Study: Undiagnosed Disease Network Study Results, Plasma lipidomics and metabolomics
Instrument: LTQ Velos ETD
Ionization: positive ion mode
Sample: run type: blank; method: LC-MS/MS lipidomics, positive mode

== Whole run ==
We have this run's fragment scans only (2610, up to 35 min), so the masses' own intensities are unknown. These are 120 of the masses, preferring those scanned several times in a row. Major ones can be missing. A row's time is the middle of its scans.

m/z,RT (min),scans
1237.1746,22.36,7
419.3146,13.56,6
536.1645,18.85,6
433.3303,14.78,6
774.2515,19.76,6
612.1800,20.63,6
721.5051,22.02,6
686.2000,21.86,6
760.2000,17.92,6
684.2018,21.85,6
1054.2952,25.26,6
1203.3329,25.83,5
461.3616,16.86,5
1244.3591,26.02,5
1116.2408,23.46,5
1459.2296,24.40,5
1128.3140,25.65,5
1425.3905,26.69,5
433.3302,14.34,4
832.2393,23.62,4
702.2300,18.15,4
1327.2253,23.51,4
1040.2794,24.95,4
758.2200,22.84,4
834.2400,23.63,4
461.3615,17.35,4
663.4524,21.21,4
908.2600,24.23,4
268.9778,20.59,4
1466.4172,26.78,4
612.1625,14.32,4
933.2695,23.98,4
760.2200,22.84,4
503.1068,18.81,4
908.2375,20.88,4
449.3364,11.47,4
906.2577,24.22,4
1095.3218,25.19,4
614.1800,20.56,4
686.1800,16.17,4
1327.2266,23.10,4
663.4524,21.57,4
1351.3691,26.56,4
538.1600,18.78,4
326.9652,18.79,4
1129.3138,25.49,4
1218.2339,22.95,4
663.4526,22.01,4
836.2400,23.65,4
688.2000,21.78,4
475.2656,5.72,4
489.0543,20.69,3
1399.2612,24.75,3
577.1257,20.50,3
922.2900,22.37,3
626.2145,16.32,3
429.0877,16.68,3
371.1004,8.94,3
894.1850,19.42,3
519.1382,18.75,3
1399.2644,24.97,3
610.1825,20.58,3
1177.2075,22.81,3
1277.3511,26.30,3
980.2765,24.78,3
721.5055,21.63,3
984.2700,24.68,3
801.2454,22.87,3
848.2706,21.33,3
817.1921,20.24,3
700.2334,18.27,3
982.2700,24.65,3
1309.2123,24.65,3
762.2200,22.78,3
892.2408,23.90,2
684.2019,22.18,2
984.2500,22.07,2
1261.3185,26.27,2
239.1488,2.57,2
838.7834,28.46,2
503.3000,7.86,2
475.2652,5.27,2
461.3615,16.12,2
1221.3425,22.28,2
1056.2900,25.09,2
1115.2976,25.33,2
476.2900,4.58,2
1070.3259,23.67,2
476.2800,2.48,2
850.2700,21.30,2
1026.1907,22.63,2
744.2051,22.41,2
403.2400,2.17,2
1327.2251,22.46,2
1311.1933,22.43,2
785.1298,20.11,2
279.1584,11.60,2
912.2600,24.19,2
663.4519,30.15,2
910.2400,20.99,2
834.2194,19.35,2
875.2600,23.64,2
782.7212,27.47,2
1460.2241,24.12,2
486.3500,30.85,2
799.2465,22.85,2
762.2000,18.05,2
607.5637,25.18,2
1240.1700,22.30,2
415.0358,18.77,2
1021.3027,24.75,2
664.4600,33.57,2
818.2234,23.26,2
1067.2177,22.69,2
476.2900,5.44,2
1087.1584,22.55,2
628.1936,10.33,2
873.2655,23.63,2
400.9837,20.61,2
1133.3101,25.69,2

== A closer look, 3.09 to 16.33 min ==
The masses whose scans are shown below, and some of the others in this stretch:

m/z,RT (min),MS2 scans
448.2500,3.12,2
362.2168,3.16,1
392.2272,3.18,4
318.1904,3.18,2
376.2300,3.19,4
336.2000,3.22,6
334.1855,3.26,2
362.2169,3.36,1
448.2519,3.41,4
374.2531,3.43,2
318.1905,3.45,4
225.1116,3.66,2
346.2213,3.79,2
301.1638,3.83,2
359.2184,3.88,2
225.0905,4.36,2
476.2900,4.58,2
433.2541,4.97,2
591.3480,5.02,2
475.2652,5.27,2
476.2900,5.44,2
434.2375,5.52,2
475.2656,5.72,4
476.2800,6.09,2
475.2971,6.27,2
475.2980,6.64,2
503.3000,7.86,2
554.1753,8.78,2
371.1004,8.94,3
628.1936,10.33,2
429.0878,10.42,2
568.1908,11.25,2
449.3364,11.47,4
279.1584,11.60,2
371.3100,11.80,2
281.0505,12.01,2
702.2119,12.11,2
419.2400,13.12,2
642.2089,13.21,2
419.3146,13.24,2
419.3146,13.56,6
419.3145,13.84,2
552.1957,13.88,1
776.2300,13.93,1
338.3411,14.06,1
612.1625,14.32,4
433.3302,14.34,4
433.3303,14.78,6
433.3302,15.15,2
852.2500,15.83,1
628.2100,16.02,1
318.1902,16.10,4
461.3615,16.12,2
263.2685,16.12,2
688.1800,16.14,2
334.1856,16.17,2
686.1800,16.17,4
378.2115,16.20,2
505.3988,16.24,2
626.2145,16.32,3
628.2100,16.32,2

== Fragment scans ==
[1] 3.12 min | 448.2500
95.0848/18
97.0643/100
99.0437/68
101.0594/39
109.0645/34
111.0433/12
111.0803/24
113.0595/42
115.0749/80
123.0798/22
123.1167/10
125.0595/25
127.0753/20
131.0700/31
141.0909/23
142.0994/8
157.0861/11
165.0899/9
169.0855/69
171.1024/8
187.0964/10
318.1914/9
Tentative composition C21H38NO9+.
Assigned peaks:
95.0848: C7H11+
97.0643: C6H9O+
99.0437: C5H7O2+
101.0594: C5H9O2+
109.0645: C7H9O+
111.0433: C6H7O2+
111.0803: C7H11O+
113.0595: C6H9O2+
115.0749: C6H11O2+
123.0798: C8H11O+
123.1167: C9H15+
125.0595: C7H9O2+
127.0753: C7H11O2+
131.0700: C6H11O3+
141.0909: C8H13O2+
157.0861: C8H13O3+
165.0899: C10H13O2+
169.0855: C9H13O3+
171.1024: C9H15O3+
187.0964: C9H15O4+
318.1914: C15H28NO6+

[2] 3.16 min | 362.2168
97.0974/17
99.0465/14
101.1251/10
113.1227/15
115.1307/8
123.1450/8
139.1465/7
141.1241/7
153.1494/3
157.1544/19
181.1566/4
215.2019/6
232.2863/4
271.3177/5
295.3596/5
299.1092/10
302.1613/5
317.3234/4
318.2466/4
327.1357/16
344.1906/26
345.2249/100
Composition C17H32NO7+; not identified further. A better scan would help confirm this. Much of the strong signal is not assigned to this ion.

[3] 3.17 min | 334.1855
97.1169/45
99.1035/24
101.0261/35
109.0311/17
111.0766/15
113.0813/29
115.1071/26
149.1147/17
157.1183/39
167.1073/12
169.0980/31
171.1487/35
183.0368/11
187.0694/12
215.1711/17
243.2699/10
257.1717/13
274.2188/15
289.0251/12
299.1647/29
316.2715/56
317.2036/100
Composition C15H28NO7+; not identified further. A better scan would help confirm this. Much of the strong signal is not assigned to this ion.

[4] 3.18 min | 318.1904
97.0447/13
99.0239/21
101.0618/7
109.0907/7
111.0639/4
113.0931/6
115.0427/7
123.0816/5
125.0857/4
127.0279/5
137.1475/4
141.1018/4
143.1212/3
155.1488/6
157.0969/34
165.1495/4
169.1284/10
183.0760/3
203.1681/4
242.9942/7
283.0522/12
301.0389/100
Composition C15H28NO6+; not identified further. A better scan would help confirm this. Much of the strong signal is not assigned to this ion.

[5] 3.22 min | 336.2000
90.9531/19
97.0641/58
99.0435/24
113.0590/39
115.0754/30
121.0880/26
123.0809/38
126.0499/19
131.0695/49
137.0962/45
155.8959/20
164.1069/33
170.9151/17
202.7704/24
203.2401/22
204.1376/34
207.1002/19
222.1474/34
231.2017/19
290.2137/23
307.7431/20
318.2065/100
Tentative composition C15H30NO7+. This ion alone may not settle the call.
Assigned peaks:
97.0641: C6H9O+
99.0435: C5H7O2+
113.0590: C6H9O2+
115.0754: C6H11O2+
121.0880: C8H11N+•
123.0809: C8H11O+
131.0695: C6H11O3+
137.0962: C9H13O+
164.1069: C10H14NO+
204.1376: C13H18NO+
207.1002: C12H15O3+
222.1474: C13H20NO2+

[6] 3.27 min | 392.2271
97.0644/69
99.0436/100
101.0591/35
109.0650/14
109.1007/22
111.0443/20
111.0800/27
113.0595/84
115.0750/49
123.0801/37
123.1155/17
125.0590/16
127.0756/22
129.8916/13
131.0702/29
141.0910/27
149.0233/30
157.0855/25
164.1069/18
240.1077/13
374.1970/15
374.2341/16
Tentative composition C18H34NO8+.
Assigned peaks:
97.0644: C6H9O+
99.0436: C5H7O2+
101.0591: C5H9O2+
109.0650: C7H9O+
109.1007: C8H13+
111.0443: C6H7O2+
111.0800: C7H11O+
113.0595: C6H9O2+
115.0750: C6H11O2+
123.0801: C8H11O+
123.1155: C9H15+
125.0590: C7H9O2+
127.0756: C7H11O2+
131.0702: C6H11O3+
141.0910: C8H13O2+
149.0233: C8H5O3+
157.0855: C8H13O3+
164.1069: C10H14NO+
240.1077: C8H18NO7+

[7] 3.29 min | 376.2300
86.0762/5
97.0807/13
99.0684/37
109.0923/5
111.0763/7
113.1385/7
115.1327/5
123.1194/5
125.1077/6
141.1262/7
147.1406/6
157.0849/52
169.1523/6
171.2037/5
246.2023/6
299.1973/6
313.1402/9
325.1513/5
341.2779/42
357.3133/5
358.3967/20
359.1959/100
Composition C18H34NO7+; not identified further. A better scan would help confirm this.

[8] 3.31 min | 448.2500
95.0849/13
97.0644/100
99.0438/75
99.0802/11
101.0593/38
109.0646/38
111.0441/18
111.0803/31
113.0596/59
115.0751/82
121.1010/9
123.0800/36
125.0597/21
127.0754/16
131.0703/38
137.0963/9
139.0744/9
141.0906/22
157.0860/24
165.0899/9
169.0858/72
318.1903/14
Tentative composition C21H38NO9+.
Assigned peaks:
95.0849: C7H11+
97.0644: C6H9O+
99.0438: C5H7O2+
99.0802: C6H11O+
101.0593: C5H9O2+
109.0646: C7H9O+
111.0441: C6H7O2+
111.0803: C7H11O+
113.0596: C6H9O2+
115.0751: C6H11O2+
121.1010: C9H13+
123.0800: C8H11O+
125.0597: C7H9O2+
127.0754: C7H11O2+
131.0703: C6H11O3+
137.0963: C9H13O+
139.0744: C8H11O2+
141.0906: C8H13O2+
157.0860: C8H13O3+
165.0899: C10H13O2+
169.0858: C9H13O3+
318.1903: C15H28NO6+

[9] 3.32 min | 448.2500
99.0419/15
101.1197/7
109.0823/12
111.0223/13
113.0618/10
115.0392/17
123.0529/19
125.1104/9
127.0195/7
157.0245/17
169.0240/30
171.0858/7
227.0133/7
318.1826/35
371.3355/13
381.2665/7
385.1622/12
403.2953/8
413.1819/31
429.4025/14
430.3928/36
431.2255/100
Mass differences fit NH3 to 431.2255. Low-mass fragments fit 115.0392 C5H7O3+. No confident formula. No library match.

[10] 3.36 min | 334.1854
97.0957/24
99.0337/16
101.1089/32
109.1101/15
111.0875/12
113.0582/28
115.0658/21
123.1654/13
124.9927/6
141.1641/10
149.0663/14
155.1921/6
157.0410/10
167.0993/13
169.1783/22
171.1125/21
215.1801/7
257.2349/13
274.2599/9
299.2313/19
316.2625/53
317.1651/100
Composition C15H28NO7+; not identified further. A better scan would help confirm this. Much of the strong signal is not assigned to this ion.

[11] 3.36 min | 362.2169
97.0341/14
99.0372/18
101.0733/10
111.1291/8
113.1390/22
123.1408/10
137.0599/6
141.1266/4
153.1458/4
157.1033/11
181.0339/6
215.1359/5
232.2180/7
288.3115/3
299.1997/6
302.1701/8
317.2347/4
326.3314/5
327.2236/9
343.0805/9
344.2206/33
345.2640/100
Composition C17H32NO7+; not identified further. A better scan would help confirm this. Much of the strong signal is not assigned to this ion.

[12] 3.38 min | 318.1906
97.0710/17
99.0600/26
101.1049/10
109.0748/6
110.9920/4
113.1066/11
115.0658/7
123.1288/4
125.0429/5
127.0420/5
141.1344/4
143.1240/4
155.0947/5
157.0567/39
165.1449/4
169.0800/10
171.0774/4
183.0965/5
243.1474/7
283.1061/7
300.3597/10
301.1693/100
Composition C15H28NO6+; not identified further. A better scan would help confirm this. Much of the strong signal is not assigned to this ion.

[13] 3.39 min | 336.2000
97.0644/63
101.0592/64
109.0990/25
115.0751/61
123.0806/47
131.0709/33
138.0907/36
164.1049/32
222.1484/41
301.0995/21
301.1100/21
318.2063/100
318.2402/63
Tentative composition C15H30NO7+. This ion alone may not settle the call.
Assigned peaks:
97.0644: C6H9O+
101.0592: C5H9O2+
115.0751: C6H11O2+
123.0806: C8H11O+
131.0709: C6H11O3+
138.0907: C8H12NO+
222.1484: C13H20NO2+

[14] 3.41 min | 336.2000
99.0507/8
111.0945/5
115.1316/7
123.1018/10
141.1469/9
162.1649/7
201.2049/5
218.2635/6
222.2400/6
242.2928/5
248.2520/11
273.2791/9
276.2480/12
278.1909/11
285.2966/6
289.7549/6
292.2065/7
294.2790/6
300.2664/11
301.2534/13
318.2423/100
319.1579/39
Tentative composition C15H30NO7+. A better scan would help confirm this. Much of the strong signal is not assigned to this ion.

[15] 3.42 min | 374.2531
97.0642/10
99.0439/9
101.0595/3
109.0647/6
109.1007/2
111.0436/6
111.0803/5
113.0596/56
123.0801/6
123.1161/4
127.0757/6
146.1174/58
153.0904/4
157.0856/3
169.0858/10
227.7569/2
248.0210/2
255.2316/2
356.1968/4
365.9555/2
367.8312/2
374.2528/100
Tentative composition C19H36NO6+.
Assigned peaks:
97.0642: C6H9O+
99.0439: C5H7O2+
101.0595: C5H9O2+
109.0647: C7H9O+
111.0436: C6H7O2+
111.0803: C7H11O+
113.0596: C6H9O2+
123.0801: C8H11O+
123.1161: C9H15+
127.0757: C7H11O2+
146.1174: C7H16NO2+
153.0904: C9H13O2+
157.0856: C8H13O3+
169.0858: C9H13O3+
255.2316: C16H31O2+
374.2528: precursor

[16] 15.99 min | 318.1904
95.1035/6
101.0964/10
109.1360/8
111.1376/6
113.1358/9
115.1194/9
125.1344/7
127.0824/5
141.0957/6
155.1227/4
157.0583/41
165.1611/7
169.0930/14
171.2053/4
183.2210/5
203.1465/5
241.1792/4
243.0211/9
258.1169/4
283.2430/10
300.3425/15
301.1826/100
Composition C15H28NO6+; not identified further. A better scan would help confirm this. Much of the strong signal is not assigned to this ion.

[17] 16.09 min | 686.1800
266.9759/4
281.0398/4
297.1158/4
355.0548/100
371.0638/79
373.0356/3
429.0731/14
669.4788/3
Reads as siloxane background ion. A better scan would help confirm this.

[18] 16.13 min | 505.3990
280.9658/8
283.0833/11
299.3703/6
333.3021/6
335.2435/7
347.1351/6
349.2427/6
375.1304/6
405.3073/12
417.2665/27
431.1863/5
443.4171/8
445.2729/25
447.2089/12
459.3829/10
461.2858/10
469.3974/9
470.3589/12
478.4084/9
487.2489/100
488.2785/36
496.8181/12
Composition C30H53N2O4+; not identified further. A better scan would help confirm this. Much of the strong signal is not assigned to this ion.

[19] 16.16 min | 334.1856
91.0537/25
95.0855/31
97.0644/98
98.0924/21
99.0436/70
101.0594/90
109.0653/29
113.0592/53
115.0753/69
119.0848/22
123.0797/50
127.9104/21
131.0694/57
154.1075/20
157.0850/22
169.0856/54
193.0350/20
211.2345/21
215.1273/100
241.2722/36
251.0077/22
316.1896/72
Tentative composition C15H28NO7+. This spectrum alone may not be enough to confirm it.
Assigned peaks:
91.0537: C7H7+
95.0855: C7H11+
97.0644: C6H9O+
99.0436: C5H7O2+
101.0594: C5H9O2+
109.0653: C7H9O+
113.0592: C6H9O2+
115.0753: C6H11O2+
119.0848: C9H11+
123.0797: C8H11O+
131.0694: C6H11O3+
157.0850: C8H13O3+
169.0856: C9H13O3+
193.0350: C6H9O7+
215.1273: C11H19O4+

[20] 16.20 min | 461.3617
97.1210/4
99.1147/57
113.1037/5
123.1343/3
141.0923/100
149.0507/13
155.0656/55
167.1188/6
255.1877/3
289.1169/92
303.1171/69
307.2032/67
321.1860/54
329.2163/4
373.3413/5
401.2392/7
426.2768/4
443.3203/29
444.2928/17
Tentative composition C29H49O4+. Much of the strong signal is not assigned to this ion.

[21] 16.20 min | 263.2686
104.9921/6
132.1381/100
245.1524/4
Tentative composition C14H35N2O2+.
Assigned peaks:
132.1381: C7H18NO+

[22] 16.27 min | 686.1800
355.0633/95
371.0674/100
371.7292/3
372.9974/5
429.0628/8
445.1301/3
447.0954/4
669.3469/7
Reads as siloxane background ion. A better scan would help confirm this.

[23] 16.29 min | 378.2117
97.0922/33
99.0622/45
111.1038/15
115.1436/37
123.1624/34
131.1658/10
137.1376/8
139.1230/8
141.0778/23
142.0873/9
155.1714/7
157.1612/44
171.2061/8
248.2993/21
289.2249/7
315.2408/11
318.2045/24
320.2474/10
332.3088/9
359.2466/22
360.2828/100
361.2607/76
Low-mass fragments fit 139.1230 C8H15N2+. No confident formula. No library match.

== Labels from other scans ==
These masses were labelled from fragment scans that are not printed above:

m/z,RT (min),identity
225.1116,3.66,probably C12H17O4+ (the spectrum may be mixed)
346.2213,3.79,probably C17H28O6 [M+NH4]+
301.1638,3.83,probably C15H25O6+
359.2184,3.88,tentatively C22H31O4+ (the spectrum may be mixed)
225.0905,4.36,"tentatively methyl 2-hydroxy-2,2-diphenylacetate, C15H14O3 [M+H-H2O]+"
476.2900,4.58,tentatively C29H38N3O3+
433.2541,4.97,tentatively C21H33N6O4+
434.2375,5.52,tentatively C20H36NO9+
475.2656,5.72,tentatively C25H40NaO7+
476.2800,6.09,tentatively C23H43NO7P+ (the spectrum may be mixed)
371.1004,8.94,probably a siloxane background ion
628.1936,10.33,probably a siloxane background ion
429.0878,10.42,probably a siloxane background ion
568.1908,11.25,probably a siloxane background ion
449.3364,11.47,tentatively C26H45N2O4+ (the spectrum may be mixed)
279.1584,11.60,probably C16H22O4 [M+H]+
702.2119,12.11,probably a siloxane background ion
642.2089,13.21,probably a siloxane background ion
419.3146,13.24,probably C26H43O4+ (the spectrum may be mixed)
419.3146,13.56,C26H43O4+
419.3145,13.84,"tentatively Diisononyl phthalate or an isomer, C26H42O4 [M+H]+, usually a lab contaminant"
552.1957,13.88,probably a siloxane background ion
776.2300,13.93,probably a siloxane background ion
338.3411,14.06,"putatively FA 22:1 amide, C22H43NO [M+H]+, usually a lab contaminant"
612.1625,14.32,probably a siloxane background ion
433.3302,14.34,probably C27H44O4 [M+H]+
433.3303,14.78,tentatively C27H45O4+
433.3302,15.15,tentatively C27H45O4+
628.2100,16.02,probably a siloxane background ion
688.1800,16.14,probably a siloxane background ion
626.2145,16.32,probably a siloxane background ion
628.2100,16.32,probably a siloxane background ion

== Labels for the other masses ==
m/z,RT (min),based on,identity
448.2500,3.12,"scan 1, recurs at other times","tentatively C21H38NO9+ (perhaps background, or a peak's tail)"
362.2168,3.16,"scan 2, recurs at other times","probably C17H32NO7+ (the spectrum may be mixed) (perhaps background, or a peak's tail)"
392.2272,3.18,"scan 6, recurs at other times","tentatively C18H34NO8+ (perhaps background, or a peak's tail)"
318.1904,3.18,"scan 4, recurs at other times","probably C15H28NO6+ (the spectrum may be mixed) (perhaps background, or a peak's tail)"
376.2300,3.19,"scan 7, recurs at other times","probably C18H34NO7+ (perhaps background, or a peak's tail)"
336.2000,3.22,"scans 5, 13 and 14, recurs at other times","tentatively C15H30NO7+ (perhaps background, or a peak's tail)"
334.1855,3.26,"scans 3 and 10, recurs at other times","probably C15H28NO7+ (the spectrum may be mixed) (perhaps background, or a peak's tail)"
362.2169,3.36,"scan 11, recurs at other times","probably C17H32NO7+ (the spectrum may be mixed) (perhaps background, or a peak's tail)"
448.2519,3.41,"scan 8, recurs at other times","tentatively C21H38NO9+ (perhaps background, or a peak's tail)"
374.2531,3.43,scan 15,tentatively C19H36NO6+
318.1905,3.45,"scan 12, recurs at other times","probably C15H28NO6+ (the spectrum may be mixed) (perhaps background, or a peak's tail)"
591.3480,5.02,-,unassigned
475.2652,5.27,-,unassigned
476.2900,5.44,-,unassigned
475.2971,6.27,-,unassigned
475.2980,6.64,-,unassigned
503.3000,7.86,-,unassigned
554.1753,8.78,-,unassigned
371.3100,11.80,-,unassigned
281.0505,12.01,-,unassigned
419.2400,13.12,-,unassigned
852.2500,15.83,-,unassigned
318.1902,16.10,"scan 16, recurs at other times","probably C15H28NO6+ (the spectrum may be mixed) (perhaps background, or a peak's tail)"
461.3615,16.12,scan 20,tentatively C29H49O4+ (the spectrum may be mixed)
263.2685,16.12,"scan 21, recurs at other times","tentatively C14H35N2O2+ (perhaps background, or a peak's tail)"
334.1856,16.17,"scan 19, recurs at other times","tentatively C15H28NO7+ (perhaps background, or a peak's tail)"
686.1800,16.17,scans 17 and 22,probably a siloxane background ion
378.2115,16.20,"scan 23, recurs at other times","unassigned (perhaps background, or a peak's tail)"
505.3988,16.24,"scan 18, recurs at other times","probably C30H53N2O4+ (the spectrum may be mixed) (perhaps background, or a peak's tail)"